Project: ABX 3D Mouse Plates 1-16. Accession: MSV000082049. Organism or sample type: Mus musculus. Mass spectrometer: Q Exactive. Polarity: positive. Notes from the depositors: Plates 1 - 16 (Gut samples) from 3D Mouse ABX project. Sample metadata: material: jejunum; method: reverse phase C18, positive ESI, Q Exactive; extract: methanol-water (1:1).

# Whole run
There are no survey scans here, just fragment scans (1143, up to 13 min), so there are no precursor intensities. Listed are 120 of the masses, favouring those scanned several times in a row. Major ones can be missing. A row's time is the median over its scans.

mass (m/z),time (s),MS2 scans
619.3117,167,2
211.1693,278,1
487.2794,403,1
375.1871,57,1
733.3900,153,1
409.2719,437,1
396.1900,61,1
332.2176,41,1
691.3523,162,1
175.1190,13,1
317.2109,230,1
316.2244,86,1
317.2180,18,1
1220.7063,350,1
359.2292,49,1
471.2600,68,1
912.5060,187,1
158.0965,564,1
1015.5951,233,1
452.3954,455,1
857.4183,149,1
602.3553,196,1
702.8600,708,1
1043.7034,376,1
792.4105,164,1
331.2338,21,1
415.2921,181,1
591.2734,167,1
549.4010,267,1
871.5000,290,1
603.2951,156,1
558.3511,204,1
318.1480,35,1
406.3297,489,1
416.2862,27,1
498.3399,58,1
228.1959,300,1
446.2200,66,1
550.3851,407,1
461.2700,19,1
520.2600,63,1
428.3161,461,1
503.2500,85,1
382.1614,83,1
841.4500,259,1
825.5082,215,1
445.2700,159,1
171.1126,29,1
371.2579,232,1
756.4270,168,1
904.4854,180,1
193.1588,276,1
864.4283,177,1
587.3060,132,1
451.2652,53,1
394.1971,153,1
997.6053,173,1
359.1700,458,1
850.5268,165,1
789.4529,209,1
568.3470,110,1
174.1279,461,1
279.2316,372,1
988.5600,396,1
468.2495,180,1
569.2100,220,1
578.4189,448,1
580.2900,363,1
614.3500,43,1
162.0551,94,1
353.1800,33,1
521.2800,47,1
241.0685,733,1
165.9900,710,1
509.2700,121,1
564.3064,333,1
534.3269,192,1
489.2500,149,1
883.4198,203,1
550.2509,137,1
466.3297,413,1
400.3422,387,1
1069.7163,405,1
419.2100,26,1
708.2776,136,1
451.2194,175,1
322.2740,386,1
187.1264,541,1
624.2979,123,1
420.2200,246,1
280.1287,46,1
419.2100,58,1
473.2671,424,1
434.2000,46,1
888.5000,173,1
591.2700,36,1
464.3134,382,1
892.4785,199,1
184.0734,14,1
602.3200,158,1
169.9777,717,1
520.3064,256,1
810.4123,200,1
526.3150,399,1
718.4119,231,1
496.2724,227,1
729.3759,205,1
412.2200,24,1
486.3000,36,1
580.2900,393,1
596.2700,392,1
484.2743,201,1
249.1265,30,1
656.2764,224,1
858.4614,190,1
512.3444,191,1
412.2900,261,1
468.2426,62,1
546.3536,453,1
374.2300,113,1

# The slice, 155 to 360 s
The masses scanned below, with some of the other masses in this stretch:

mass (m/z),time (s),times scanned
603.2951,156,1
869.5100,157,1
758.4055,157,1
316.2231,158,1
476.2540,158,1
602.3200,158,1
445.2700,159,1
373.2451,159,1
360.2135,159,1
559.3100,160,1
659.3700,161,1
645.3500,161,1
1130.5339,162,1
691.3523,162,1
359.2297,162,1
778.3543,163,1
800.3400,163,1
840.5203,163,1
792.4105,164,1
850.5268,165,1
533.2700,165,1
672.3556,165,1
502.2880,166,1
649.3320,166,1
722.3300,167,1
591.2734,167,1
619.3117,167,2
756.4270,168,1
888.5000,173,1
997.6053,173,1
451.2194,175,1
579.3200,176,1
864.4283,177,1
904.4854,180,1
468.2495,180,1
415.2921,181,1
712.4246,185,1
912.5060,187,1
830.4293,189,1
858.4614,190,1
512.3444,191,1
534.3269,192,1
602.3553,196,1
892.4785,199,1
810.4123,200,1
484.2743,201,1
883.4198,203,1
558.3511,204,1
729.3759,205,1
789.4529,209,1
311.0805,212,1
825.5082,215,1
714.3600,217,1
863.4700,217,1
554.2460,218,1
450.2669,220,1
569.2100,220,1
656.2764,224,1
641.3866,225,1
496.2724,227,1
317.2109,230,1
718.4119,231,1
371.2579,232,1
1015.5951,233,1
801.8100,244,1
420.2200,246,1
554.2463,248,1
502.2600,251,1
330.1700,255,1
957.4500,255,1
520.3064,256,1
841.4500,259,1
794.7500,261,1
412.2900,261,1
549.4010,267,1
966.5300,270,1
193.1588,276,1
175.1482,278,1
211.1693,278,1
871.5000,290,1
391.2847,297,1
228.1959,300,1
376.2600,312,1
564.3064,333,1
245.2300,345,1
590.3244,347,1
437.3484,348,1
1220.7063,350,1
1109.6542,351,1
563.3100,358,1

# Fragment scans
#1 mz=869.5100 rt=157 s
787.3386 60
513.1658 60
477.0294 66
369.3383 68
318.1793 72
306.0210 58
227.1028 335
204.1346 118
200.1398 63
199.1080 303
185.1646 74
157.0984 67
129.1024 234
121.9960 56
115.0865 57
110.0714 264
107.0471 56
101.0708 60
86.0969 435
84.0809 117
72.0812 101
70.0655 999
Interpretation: C39H69N10O12+; most likely C39H68N10O12 as [M+H]+. No structure assigned. Confidence 0.75.
Peaks: 70.0655 C4H8N+; 72.0812 C4H10N+; 84.0809 C5H10N+; 86.0969 C5H12N+; 101.0708 C4H9N2O+; 110.0714 C5H8N3+; 115.0865 C5H11N2O+; 185.1646 C10H21N2O+; 199.1080 C9H15N2O3+; 200.1398 C9H18N3O2+; 204.1346 C8H18N3O3+; 227.1028 C10H15N2O4+; 318.1793 C13H20N9O+; 369.3383 C23H45O3+; 513.1658 C13H25N10O12+

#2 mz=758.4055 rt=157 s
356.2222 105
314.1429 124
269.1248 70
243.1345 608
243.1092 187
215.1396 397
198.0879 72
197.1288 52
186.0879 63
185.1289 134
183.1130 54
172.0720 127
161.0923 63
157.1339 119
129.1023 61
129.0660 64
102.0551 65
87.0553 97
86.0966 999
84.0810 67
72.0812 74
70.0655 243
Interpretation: Tentative composition C32H56N9O12+. Confidence 0.85.
Peaks: 70.0655 C4H8N+; 72.0812 C4H10N+; 84.0810 C5H10N+; 86.0966 C5H12N+; 87.0553 C3H7N2O+; 102.0551 C4H8NO2+; 129.0660 C5H9N2O2+; 157.1339 C8H17N2O+; 161.0923 C6H13N2O3+; 172.0720 C6H10N3O3+; 183.1130 C9H15N2O2+; 185.1289 C9H17N2O2+; 186.0879 C7H12N3O3+; 197.1288 C10H17N2O2+; 198.0879 C8H12N3O3+; 215.1396 C10H19N2O3+; 243.1092 C9H15N4O4+; 243.1345 C11H19N2O4+; 269.1248 C11H17N4O4+; 314.1429 C7H20N7O7+; 356.2222 C22H30NO3+

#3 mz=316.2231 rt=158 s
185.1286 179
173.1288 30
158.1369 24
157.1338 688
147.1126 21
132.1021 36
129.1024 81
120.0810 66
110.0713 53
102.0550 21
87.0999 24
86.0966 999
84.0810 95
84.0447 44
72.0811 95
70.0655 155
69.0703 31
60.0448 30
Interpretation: [M+H]+ of C15H29N3O4; a weak lead is Ala-Leu-Ile, CCC(C)C(NC(=O)C(CC(C)C)NC(=O)C(C)N)C(=O)O or something close to it. Confidence 0.51.
Peaks: 70.0655 C4H8N+; 72.0811 C4H10N+; 84.0447 C4H6NO+; 84.0810 C5H10N+; 86.0966 C5H12N+; 110.0713 C5H8N3+; 120.0810 C8H10N+; 157.1338 C8H17N2O+; 185.1286 C9H17N2O2+

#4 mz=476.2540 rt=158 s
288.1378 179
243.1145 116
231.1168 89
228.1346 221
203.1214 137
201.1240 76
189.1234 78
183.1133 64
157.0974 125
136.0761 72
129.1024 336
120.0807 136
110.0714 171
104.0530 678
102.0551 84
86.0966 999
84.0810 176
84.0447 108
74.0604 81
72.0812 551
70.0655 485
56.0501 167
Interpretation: Tentative composition C20H38N5O6S+. Confidence 0.55.
Peaks: 56.0501 C3H6N+; 70.0655 C4H8N+; 72.0812 C4H10N+; 74.0604 C3H8NO+; 84.0447 C4H6NO+; 84.0810 C5H10N+; 86.0966 C5H12N+; 102.0551 C4H8NO2+; 104.0530 C4H10NS+; 110.0714 C5H8N3+; 120.0807 C8H10N+; 136.0761 C8H10NO+; 157.0974 C7H13N2O2+; 183.1133 C9H15N2O2+; 189.1234 C8H17N2O3+; 201.1240 C9H17N2O3+; 203.1214 C9H19N2OS+; 228.1346 C10H18N3O3+; 243.1145 C9H17N5OS+•; 288.1378 C12H22N3O3S+

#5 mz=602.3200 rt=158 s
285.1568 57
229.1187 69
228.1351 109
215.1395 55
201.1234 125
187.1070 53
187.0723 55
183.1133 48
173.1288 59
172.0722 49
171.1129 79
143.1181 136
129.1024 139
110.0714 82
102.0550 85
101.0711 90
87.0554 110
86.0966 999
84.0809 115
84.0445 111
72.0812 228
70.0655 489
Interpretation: Small ions: 173.1288 C8H17N2O2+, 171.1129 C8H15N2O2+, 143.1181 C7H15N2O+, 110.0714 C5H8N3+, 102.0550 C4H8NO2+, 101.0711 C4H9N2O+, 87.0554 C3H7N2O+, 86.0966 C5H12N+, 84.0809 C5H10N+, 84.0445 C4H6NO+, 72.0812 C4H10N+, 70.0655 C4H8N+.

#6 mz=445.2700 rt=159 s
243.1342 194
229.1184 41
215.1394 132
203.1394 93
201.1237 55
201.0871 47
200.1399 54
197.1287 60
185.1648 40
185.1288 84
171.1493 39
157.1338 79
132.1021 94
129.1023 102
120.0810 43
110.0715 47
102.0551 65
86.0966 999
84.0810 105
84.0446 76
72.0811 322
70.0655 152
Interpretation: Candidate ion formulas, none certain: C25H37N2O5+ 0.74. Assuming C25H37N2O5+: fragments: 243.1342 C11H19N2O4+, 229.1184 C10H17N2O4+, 215.1394 C10H19N2O3+, 203.1394 C9H19N2O3+, 201.1237 C9H17N2O3+, 201.0871 C8H13N2O4+, 197.1287 C10H17N2O2+, 185.1288 C9H17N2O2+, 157.1338 C8H17N2O+, 132.1021 C6H14NO2+, 120.0810 C8H10N+, 102.0551 C4H8NO2+, 86.0966 C5H12N+, 84.0810 C5H10N+, 84.0446 C4H6NO+, 72.0811 C4H10N+, 70.0655 C4H8N+.

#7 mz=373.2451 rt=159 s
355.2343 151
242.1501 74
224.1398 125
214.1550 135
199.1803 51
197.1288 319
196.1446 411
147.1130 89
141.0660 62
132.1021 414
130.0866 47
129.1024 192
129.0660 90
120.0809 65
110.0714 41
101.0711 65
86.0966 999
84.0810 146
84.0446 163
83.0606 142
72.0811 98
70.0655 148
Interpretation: C17H33N4O5+; most likely C17H32N4O5 as [M+H]+. No structure assigned. Confidence 0.98.
Peaks: 70.0655 C4H8N+; 72.0811 C4H10N+; 83.0606 C4H7N2+; 84.0446 C4H6NO+; 84.0810 C5H10N+; 86.0966 C5H12N+; 101.0711 C4H9N2O+; 110.0714 C5H8N3+; 120.0809 C8H10N+; 129.0660 C5H9N2O2+; 130.0866 C6H12NO2+; 132.1021 C6H14NO2+; 141.0660 C6H9N2O2+; 147.1130 C6H15N2O2+; 196.1446 C10H18N3O+; 197.1288 C10H17N2O2+; 199.1803 C11H23N2O+; 214.1550 C10H20N3O2+; 224.1398 C11H18N3O2+; 242.1501 C11H20N3O3+; 355.2343 C17H31N4O4+ (H2O lost)
Ranked candidates for C17H32N4O5 [M+H]+: Gln-Ile-Leu, CCC(C)C(NC(=O)C(N)CCC(N)=O)C(=O)NC(CC(C)C)C(=O)O: 8%; Gln-Leu-Ile, CCC(C)C(NC(=O)C(CC(C)C)NC(=O)C(N)CCC(N)=O)C(=O)O: 5%; Gln-Leu-Leu, CC(C)CC(NC(=O)C(CC(C)C)NC(=O)C(N)CCC(N)=O)C(=O)O: 5%; none of these: 82%

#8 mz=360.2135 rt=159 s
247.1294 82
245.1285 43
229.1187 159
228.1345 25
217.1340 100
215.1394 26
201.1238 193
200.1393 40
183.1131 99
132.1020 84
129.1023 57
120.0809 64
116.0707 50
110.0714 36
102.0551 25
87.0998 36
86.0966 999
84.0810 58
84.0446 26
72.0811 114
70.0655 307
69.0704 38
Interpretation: C16H30N3O6+; most likely C16H29N3O6 as [M+H]+. No structure assigned. Confidence 0.98.
Peaks: 70.0655 C4H8N+; 72.0811 C4H10N+; 84.0810 C5H10N+; 86.0966 C5H12N+; 116.0707 C5H10NO2+; 120.0809 C8H10N+; 132.1020 C6H14NO2+; 183.1131 C9H15N2O2+; 200.1393 C9H18N3O2+; 201.1238 C9H17N2O3+; 217.1340 C13H17N2O+; 229.1187 C10H17N2O4+; 245.1285 C14H17N2O2+; 247.1294 C10H19N2O5+
Ranked candidates for C16H29N3O6 [M+H]+: Ile-Asp-Ile, CCC(C)C(N)C(=O)NC(CC(=O)O)C(=O)NC(C(=O)O)C(C)CC: 13%; Leu-Asp-Ile, CCC(C)C(NC(=O)C(CC(=O)O)NC(=O)C(N)CC(C)C)C(=O)O: 8%; Ile-Asp-Leu, CCC(C)C(N)C(=O)NC(CC(=O)O)C(=O)NC(CC(C)C)C(=O)O: 6%; Leu-Asp-Leu, CC(C)CC(N)C(=O)NC(CC(=O)O)C(=O)NC(CC(C)C)C(=O)O: 6%; none of these: 67%

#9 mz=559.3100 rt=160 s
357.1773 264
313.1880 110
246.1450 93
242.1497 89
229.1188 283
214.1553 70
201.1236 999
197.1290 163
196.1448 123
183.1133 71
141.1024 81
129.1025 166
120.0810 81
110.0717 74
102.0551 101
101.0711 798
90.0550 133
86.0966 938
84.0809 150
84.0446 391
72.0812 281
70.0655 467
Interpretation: C24H43N6O9+; most likely C24H42N6O9 as [M+H]+. No structure assigned. Confidence 0.81.
Peaks: 70.0655 C4H8N+; 72.0812 C4H10N+; 84.0446 C4H6NO+; 84.0809 C5H10N+; 86.0966 C5H12N+; 90.0550 C3H8NO2+; 101.0711 C4H9N2O+; 102.0551 C4H8NO2+; 110.0717 C5H8N3+; 120.0810 C8H10N+; 141.1024 C7H13N2O+; 183.1133 C9H15N2O2+; 196.1448 C10H18N3O+; 197.1290 C10H17N2O2+; 201.1236 C9H17N2O3+; 214.1553 C10H20N3O2+; 229.1188 C10H17N2O4+; 242.1497 C11H20N3O3+; 246.1450 C10H20N3O4+; 313.1880 C14H25N4O4+; 357.1773 C15H25N4O6+
Ranked candidates for C24H42N6O9 [M+H]+: CC(C)CC(NC(=O)C(N)CC(=O)O)C(=O)NC(CCC(N)=O)C(=O)NC(CC(C)C)C(=O)NC(C)C(=O)O (in silico): 10%; none of these: 90%

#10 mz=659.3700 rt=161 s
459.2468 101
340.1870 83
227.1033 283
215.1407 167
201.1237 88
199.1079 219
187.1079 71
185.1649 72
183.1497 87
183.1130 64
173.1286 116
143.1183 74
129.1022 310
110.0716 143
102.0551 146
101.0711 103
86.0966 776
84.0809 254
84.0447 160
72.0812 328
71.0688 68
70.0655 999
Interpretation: Small ions: 173.1286 C8H17N2O2+, 143.1183 C7H15N2O+, 110.0716 C5H8N3+, 102.0551 C4H8NO2+, 101.0711 C4H9N2O+, 86.0966 C5H12N+, 84.0809 C5H10N+, 84.0447 C4H6NO+, 72.0812 C4H10N+, 70.0655 C4H8N+.

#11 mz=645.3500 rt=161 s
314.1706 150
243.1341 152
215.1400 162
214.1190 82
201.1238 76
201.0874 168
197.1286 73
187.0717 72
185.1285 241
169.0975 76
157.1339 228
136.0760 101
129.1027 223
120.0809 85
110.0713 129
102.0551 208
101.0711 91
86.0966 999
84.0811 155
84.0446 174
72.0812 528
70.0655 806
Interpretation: Small ions: 169.0975 C8H13N2O2+, 157.1339 C8H17N2O+, 136.0760 C8H10NO+, 120.0809 C8H10N+, 110.0713 C5H8N3+, 102.0551 C4H8NO2+, 101.0711 C4H9N2O+, 86.0966 C5H12N+, 84.0811 C5H10N+, 84.0446 C4H6NO+, 72.0812 C4H10N+, 70.0655 C4H8N+. Candidate ion formulas, none certain: C33H49N4O9+ 0.09.

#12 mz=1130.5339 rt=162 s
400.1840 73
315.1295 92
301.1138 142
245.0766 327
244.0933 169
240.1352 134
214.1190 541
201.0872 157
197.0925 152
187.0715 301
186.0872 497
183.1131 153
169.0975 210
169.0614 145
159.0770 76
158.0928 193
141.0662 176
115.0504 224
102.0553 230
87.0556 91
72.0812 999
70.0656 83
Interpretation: Small ions: 169.0975 C8H13N2O2+, 169.0614 C7H9N2O3+, 159.0770 C6H11N2O3+, 158.0928 C6H12N3O2+, 141.0662 C6H9N2O2+, 115.0504 C4H7N2O2+, 102.0553 C4H8NO2+, 87.0556 C3H7N2O+, 72.0812 C4H10N+, 70.0656 C4H8N+.

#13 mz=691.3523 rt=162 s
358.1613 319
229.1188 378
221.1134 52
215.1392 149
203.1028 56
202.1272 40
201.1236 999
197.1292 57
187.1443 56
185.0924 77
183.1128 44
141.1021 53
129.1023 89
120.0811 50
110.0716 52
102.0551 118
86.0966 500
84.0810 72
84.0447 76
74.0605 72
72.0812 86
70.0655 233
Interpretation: Tentative composition C29H51N6O13+. Confidence 0.82.
Peaks: 70.0655 C4H8N+; 72.0812 C4H10N+; 74.0605 C3H8NO+; 84.0447 C4H6NO+; 84.0810 C5H10N+; 86.0966 C5H12N+; 102.0551 C4H8NO2+; 110.0716 C5H8N3+; 120.0811 C8H10N+; 141.1021 C7H13N2O+; 183.1128 C9H15N2O2+; 185.0924 C8H13N2O3+; 187.1443 C9H19N2O2+; 197.1292 C10H17N2O2+; 201.1236 C9H17N2O3+; 203.1028 C8H15N2O4+; 215.1392 C10H19N2O3+; 221.1134 C8H17N2O5+; 229.1188 C10H17N2O4+; 358.1613 C15H24N3O7+

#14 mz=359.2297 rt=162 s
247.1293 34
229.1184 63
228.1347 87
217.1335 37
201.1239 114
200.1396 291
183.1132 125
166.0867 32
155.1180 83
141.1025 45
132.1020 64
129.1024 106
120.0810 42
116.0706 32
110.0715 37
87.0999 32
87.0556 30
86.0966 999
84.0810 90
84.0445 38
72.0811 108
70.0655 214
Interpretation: [M+H]+ of C16H30N4O5; a weak lead is Leu-Asn-Ile, CCC(C)C(NC(=O)C(CC(N)=O)NC(=O)C(N)CC(C)C)C(=O)O or something close to it. Confidence 0.51.
Peaks: 70.0655 C4H8N+; 72.0811 C4H10N+; 84.0810 C5H10N+; 86.0966 C5H12N+; 120.0810 C8H10N+; 132.1020 C6H14NO2+; 141.1025 C7H13N2O+; 155.1180 C8H15N2O+; 183.1132 C9H15N2O2+; 200.1396 C9H18N3O2+; 201.1239 C9H17N2O3+; 228.1347 C10H18N3O3+; 229.1184 C10H17N2O4+
Ranked candidates for C16H30N4O5 [M+H]+: Leu-Asn-Ile, CCC(C)C(NC(=O)C(CC(N)=O)NC(=O)C(N)CC(C)C)C(=O)O: 17%; Ile-Asn-Ile, CCC(C)C(N)C(=O)NC(CC(N)=O)C(=O)NC(C(=O)O)C(C)CC: 12%; Ile-Asn-Leu, CCC(C)C(N)C(=O)NC(CC(N)=O)C(=O)NC(CC(C)C)C(=O)O: 7%; Leu-Asn-Leu, CC(C)CC(N)C(=O)NC(CC(N)=O)C(=O)NC(CC(C)C)C(=O)O: 6%; none of these: 58%

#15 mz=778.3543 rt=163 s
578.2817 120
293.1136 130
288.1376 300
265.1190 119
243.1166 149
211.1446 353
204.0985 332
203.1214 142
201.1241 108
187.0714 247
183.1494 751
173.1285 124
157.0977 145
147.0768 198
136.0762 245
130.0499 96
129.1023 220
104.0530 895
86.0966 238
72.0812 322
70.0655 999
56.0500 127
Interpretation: Small ions: 173.1285 C8H17N2O2+, 157.0977 C7H13N2O2+, 147.0768 C5H11N2O3+, 136.0762 C8H10NO+, 130.0499 C5H8NO3+, 86.0966 C5H12N+, 72.0812 C4H10N+, 70.0655 C4H8N+, 56.0500 C3H6N+.

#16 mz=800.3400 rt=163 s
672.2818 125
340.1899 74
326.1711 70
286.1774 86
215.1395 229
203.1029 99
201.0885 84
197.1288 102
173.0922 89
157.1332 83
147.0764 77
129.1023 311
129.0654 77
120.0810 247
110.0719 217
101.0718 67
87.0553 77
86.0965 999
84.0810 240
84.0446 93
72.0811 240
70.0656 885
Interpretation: Small ions: 173.0922 C7H13N2O3+, 147.0764 C5H11N2O3+, 129.0654 C5H9N2O2+, 120.0810 C8H10N+, 87.0553 C3H7N2O+, 86.0965 C5H12N+, 84.0810 C5H10N+, 84.0446 C4H6NO+, 72.0811 C4H10N+, 70.0656 C4H8N+.

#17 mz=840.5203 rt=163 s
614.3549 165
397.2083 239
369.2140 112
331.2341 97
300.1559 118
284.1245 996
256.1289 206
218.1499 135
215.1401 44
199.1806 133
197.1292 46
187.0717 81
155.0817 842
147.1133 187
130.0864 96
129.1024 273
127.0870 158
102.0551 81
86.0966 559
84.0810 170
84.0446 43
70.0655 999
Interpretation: C39H70N9O11+; most likely C39H69N9O11 as [M+H]+. No structure assigned. Confidence 0.75.
Peaks: 70.0655 C4H8N+; 84.0446 C4H6NO+; 84.0810 C5H10N+; 86.0966 C5H12N+; 102.0551 C4H8NO2+; 127.0870 C6H11N2O+; 130.0864 C6H12NO2+; 147.1133 C6H15N2O2+; 155.0817 C7H11N2O2+; 187.0717 C7H11N2O4+; 197.1292 C10H17N2O2+; 199.1806 C11H23N2O+; 215.1401 C10H19N2O3+; 218.1499 C9H20N3O3+; 256.1289 C11H18N3O4+; 284.1245 C12H18N3O5+; 300.1559 C13H22N3O5+; 331.2341 C15H31N4O4+; 614.3549 C31H52NO11+

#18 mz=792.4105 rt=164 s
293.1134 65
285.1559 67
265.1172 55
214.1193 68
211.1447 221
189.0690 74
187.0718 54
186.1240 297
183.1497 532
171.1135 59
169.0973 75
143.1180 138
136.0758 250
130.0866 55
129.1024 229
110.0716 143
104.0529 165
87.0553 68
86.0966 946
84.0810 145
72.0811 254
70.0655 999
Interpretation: Tentative composition C33H62N9O9S2+. This scan alone may not settle the call. Confidence 0.69.
Peaks: 70.0655 C4H8N+; 72.0811 C4H10N+; 84.0810 C5H10N+; 86.0966 C5H12N+; 87.0553 C3H7N2O+; 104.0529 C4H10NS+; 110.0716 C5H8N3+; 130.0866 C6H12NO2+; 136.0758 C8H10NO+; 143.1180 C7H15N2O+; 171.1135 C8H15N2O2+; 183.1497 C10H19N2O+; 186.1240 C8H16N3O2+; 187.0718 C7H11N2O4+; 189.0690 C7H13N2O2S+

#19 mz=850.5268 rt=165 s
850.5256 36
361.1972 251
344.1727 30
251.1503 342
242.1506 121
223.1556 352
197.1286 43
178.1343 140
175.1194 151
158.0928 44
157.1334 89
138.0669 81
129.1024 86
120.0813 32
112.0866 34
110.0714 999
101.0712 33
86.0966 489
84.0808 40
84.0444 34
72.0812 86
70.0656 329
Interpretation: Small ions: 110.0714 C5H8N3+, 86.0966 C5H12N+, 72.0812 C4H10N+, 70.0656 C4H8N+.

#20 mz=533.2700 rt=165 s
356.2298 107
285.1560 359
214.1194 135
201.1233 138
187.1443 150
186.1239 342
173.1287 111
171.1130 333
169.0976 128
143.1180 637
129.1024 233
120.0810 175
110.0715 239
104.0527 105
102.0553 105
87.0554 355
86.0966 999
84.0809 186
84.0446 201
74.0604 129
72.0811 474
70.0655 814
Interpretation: C25H37N6O7+; most likely C25H36N6O7 as [M+H]+. No structure assigned. This scan alone may not settle the call. Confidence 0.73.
Peaks: 70.0655 C4H8N+; 72.0811 C4H10N+; 74.0604 C3H8NO+; 84.0446 C4H6NO+; 84.0809 C5H10N+; 86.0966 C5H12N+; 87.0554 C3H7N2O+; 102.0553 C4H8NO2+; 110.0715 C5H8N3+; 120.0810 C8H10N+; 143.1180 C7H15N2O+; 169.0976 C8H13N2O2+; 171.1130 C8H15N2O2+; 173.1287 C8H17N2O2+; 186.1239 C8H16N3O2+; 187.1443 C9H19N2O2+; 201.1233 C9H17N2O3+; 214.1194 C9H16N3O3+; 285.1560 C12H21N4O4+; 356.2298 C16H30N5O4+
Ranked candidates for C25H36N6O7 [M+H]+: CC(C)C(NC(=O)CN)C(=O)NC(CC(N)=O)C(=O)NC(Cc1ccccc1)C(=O)N1CCCC1C(=O)O: 40%; none of these: 60%

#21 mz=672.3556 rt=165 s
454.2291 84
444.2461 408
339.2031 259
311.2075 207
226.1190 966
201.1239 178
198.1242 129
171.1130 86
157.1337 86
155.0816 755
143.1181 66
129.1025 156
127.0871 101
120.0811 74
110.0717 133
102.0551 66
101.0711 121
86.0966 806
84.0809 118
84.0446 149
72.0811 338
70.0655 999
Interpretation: Tentative composition C29H50N7O11+. Confidence 0.62.
Peaks: 70.0655 C4H8N+; 72.0811 C4H10N+; 84.0446 C4H6NO+; 84.0809 C5H10N+; 86.0966 C5H12N+; 101.0711 C4H9N2O+; 102.0551 C4H8NO2+; 110.0717 C5H8N3+; 120.0811 C8H10N+; 127.0871 C6H11N2O+; 143.1181 C7H15N2O+; 155.0816 C7H11N2O2+; 157.1337 C8H17N2O+; 171.1130 C8H15N2O2+; 198.1242 C9H16N3O2+; 201.1239 C9H17N2O3+; 226.1190 C10H16N3O3+

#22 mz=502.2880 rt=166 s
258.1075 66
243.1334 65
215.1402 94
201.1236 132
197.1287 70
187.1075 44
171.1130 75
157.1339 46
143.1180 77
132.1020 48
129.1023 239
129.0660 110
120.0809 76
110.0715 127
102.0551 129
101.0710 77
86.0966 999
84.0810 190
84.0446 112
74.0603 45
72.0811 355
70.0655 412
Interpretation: Tentative composition C22H40N5O8+. Confidence 0.68.
Peaks: 70.0655 C4H8N+; 72.0811 C4H10N+; 74.0603 C3H8NO+; 84.0446 C4H6NO+; 84.0810 C5H10N+; 86.0966 C5H12N+; 101.0710 C4H9N2O+; 102.0551 C4H8NO2+; 110.0715 C5H8N3+; 120.0809 C8H10N+; 129.0660 C5H9N2O2+; 132.1020 C6H14NO2+; 143.1180 C7H15N2O+; 157.1339 C8H17N2O+; 171.1130 C8H15N2O2+; 187.1075 C8H15N2O3+; 197.1287 C10H17N2O2+; 201.1236 C9H17N2O3+; 215.1402 C10H19N2O3+; 243.1334 C11H19N2O4+

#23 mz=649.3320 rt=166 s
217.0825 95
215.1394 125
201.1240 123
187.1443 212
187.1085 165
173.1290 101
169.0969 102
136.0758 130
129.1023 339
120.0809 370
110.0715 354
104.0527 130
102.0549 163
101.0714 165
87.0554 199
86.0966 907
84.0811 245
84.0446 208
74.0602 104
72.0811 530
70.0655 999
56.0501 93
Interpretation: C29H45N8O9+; most likely C29H44N8O9 as [M+H]+. No structure assigned. This scan alone may not settle the call. Confidence 0.71.
Peaks: 56.0501 C3H6N+; 70.0655 C4H8N+; 72.0811 C4H10N+; 74.0602 C3H8NO+; 84.0446 C4H6NO+; 84.0811 C5H10N+; 86.0966 C5H12N+; 87.0554 C3H7N2O+; 101.0714 C4H9N2O+; 102.0549 C4H8NO2+; 110.0715 C5H8N3+; 120.0809 C8H10N+; 136.0758 C8H10NO+; 169.0969 C8H13N2O2+; 173.1290 C8H17N2O2+; 187.1085 C8H15N2O3+; 187.1443 C9H19N2O2+; 201.1240 C9H17N2O3+; 215.1394 C10H19N2O3+; 217.0825 C8H13N2O5+

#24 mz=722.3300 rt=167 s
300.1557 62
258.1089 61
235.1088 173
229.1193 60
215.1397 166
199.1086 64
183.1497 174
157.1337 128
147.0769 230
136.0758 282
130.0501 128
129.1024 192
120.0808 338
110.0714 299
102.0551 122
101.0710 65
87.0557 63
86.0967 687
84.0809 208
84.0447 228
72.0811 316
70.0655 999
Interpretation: Small ions: 157.1337 C8H17N2O+, 147.0769 C5H11N2O3+, 136.0758 C8H10NO+, 130.0501 C5H8NO3+, 120.0808 C8H10N+, 110.0714 C5H8N3+, 102.0551 C4H8NO2+, 101.0710 C4H9N2O+, 87.0557 C3H7N2O+, 86.0967 C5H12N+, 84.0809 C5H10N+, 84.0447 C4H6NO+, 72.0811 C4H10N+, 70.0655 C4H8N+.

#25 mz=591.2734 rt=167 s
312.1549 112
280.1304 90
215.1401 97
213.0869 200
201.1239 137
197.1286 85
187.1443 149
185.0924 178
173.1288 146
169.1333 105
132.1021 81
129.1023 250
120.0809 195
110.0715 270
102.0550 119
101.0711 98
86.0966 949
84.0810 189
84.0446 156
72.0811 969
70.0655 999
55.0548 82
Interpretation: Small ions: 173.1288 C8H17N2O2+, 132.1021 C6H14NO2+, 120.0809 C8H10N+, 110.0715 C5H8N3+, 102.0550 C4H8NO2+, 101.0711 C4H9N2O+, 86.0966 C5H12N+, 84.0810 C5H10N+, 84.0446 C4H6NO+, 72.0811 C4H10N+, 70.0655 C4H8N+, 55.0548 C4H7+.

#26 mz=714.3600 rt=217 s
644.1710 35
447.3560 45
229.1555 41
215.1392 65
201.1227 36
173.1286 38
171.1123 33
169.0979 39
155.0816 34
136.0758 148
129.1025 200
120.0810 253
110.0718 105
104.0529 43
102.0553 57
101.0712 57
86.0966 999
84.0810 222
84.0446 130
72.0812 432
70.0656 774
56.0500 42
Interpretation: Small ions: 136.0758 C8H10NO+, 120.0810 C8H10N+, 102.0553 C4H8NO2+, 101.0712 C4H9N2O+, 86.0966 C5H12N+, 84.0810 C5H10N+, 84.0446 C4H6NO+, 72.0812 C4H10N+, 70.0656 C4H8N+. Candidate ion formulas, none certain: C37H52N3O11+ 0.14.

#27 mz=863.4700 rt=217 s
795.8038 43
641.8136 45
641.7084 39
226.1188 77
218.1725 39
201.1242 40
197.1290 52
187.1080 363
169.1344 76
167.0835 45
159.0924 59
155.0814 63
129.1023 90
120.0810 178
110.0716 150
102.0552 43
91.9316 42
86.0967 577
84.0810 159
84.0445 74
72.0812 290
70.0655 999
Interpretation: Small ions: 169.1344 C9H17N2O+, 159.0924 C10H11N2+, 155.0814 C7H11N2O2+, 120.0810 C8H10N+, 110.0716 C5H8N3+, 86.0967 C5H12N+, 84.0810 C5H10N+, 84.0445 C4H6NO+, 72.0812 C4H10N+, 70.0655 C4H8N+.

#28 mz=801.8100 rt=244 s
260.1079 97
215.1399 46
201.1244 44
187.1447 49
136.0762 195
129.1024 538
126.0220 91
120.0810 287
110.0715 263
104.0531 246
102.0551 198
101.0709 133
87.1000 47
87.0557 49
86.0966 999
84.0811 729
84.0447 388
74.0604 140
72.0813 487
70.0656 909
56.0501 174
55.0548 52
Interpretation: Small ions: 136.0762 C8H10NO+, 120.0810 C8H10N+, 110.0715 C5H8N3+, 102.0551 C4H8NO2+, 101.0709 C4H9N2O+, 86.0966 C5H12N+, 84.0811 C5H10N+, 84.0447 C4H6NO+, 74.0604 C3H8NO+, 72.0813 C4H10N+, 70.0656 C4H8N+, 56.0501 C3H6N+, 55.0548 C4H7+.

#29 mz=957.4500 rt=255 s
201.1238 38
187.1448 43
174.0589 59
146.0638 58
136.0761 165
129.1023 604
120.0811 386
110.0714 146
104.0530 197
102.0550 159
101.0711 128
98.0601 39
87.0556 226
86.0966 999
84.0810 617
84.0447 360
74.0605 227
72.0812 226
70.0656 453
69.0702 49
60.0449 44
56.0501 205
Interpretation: Small ions: 136.0761 C8H10NO+, 120.0811 C8H10N+, 110.0714 C5H8N3+, 102.0550 C4H8NO2+, 101.0711 C4H9N2O+, 87.0556 C3H7N2O+, 86.0966 C5H12N+, 84.0810 C5H10N+, 84.0447 C4H6NO+, 74.0605 C3H8NO+, 72.0812 C4H10N+, 70.0656 C4H8N+, 56.0501 C3H6N+.

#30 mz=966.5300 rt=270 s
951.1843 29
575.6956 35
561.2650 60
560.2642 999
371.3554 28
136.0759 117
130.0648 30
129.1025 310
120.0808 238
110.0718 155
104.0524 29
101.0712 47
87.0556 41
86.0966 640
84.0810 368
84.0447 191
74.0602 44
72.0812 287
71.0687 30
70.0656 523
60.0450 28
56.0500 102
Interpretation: Small ions: 136.0759 C8H10NO+, 120.0808 C8H10N+, 86.0966 C5H12N+, 84.0810 C5H10N+, 84.0447 C4H6NO+, 72.0812 C4H10N+, 70.0656 C4H8N+, 56.0500 C3H6N+.

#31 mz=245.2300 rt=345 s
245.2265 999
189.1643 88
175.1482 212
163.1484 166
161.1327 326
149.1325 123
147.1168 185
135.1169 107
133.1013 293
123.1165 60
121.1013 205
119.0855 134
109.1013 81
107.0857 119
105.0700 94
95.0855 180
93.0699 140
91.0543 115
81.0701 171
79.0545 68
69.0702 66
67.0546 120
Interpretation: Not annotated.

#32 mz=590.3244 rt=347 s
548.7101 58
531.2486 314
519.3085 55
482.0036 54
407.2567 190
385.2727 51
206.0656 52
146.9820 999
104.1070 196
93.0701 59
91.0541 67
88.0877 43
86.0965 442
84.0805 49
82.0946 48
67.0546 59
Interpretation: Tentatively the lipid LPC 22:6 (C30H50NO7P, [M+Na]+). Confidence 0.60.
Peaks: 67.0546 C5H7+; 84.0805 C5H10N+; 86.0965 C5H12N+; 91.0541 C7H7+; 93.0701 C7H9+; 104.1070 C5H14NO+; 146.9820 C2H5NaO4P+; 531.2486 C27H41NaO7P+ (C3H9N lost)

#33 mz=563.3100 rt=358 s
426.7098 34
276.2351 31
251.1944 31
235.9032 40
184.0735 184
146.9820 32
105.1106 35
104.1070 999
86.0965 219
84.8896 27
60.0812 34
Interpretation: Tentative composition C26H48N2O9P+. Another ion of the same compound would help confirm this. Confidence 0.65.
Peaks: 86.0965 C5H12N+; 104.1070 C5H14NO+; 184.0735 C5H15NO4P+

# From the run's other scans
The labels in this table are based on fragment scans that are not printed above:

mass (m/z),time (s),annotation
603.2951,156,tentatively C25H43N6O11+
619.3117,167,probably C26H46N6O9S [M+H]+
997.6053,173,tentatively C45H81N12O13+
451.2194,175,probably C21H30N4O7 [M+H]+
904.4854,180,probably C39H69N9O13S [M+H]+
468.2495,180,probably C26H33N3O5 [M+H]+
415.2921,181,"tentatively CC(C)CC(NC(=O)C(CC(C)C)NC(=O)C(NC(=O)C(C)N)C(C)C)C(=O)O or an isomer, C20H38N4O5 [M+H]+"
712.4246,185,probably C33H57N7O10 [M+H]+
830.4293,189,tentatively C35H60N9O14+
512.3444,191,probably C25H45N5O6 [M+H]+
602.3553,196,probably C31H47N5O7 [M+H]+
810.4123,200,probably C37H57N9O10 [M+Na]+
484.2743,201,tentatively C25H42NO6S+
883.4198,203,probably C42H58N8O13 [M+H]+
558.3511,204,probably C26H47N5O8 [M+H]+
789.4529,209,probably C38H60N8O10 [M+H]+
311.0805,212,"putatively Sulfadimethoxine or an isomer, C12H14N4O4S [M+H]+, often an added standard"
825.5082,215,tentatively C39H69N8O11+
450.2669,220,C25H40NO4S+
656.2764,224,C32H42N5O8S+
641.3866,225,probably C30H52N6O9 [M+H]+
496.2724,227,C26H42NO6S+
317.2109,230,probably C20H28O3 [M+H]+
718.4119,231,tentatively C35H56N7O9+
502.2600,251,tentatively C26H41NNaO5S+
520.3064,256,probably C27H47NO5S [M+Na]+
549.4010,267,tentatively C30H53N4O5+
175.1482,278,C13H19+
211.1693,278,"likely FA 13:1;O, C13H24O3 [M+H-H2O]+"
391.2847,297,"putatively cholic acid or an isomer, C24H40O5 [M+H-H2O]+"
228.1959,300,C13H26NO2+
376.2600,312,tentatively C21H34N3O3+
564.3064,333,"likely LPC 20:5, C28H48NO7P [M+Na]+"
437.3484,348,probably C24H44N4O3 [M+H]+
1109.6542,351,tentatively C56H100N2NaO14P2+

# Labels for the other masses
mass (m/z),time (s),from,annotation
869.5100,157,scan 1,probably C39H68N10O12 [M+H]+
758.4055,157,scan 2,tentatively C32H56N9O12+
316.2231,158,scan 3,"tentatively Ala-Leu-Ile or an isomer, C15H29N3O4 [M+H]+"
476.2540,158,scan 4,tentatively C20H38N5O6S+
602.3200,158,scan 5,unknown
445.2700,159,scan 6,unknown
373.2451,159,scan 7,probably C17H32N4O5 [M+H]+
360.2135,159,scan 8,probably C16H29N3O6 [M+H]+
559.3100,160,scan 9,probably C24H42N6O9 [M+H]+
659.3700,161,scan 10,unknown
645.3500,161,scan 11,unknown
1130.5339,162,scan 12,unknown
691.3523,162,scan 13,tentatively C29H51N6O13+
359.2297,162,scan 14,"tentatively Leu-Asn-Ile or an isomer, C16H30N4O5 [M+H]+"
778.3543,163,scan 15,unknown
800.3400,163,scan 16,unknown
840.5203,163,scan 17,probably C39H69N9O11 [M+H]+
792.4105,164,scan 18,tentatively C33H62N9O9S2+
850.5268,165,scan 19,unknown
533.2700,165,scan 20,probably C25H36N6O7 [M+H]+
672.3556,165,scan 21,tentatively C29H50N7O11+
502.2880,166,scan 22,tentatively C22H40N5O8+
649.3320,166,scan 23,probably C29H44N8O9 [M+H]+
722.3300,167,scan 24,unknown
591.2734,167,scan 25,unknown
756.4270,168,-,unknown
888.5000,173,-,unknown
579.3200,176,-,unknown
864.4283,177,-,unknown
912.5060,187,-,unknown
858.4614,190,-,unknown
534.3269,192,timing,probably [M+Na]+ of the molecule that gives 512.3444 (C25H45N5O6)
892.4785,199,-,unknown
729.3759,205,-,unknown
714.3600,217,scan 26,unknown
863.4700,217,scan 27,unknown
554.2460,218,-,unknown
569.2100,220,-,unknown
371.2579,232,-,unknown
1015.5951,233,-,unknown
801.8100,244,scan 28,unknown
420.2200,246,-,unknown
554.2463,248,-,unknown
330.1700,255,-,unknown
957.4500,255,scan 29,unknown
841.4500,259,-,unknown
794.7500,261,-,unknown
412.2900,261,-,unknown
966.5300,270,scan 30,unknown
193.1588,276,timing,probably [M+H-2H2O]+ of the molecule that gives 211.1693 (likely FA 13:1;O)
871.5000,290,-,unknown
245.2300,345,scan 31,unknown
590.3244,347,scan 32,"tentatively LPC 22:6, C30H50NO7P [M+Na]+"
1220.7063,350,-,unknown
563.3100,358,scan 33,tentatively C26H48N2O9P+

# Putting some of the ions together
- At 191 s, 2 masses probably come from one molecule, C25H45N5O6: 512.3444 [M+H]+ and 534.3269 [M+Na]+.
- At 278 s, 2 masses probably come from one molecule, likely FA 13:1;O (C13H24O3): 211.1693 [M+H-H2O]+ and 193.1588 [M+H-2H2O]+.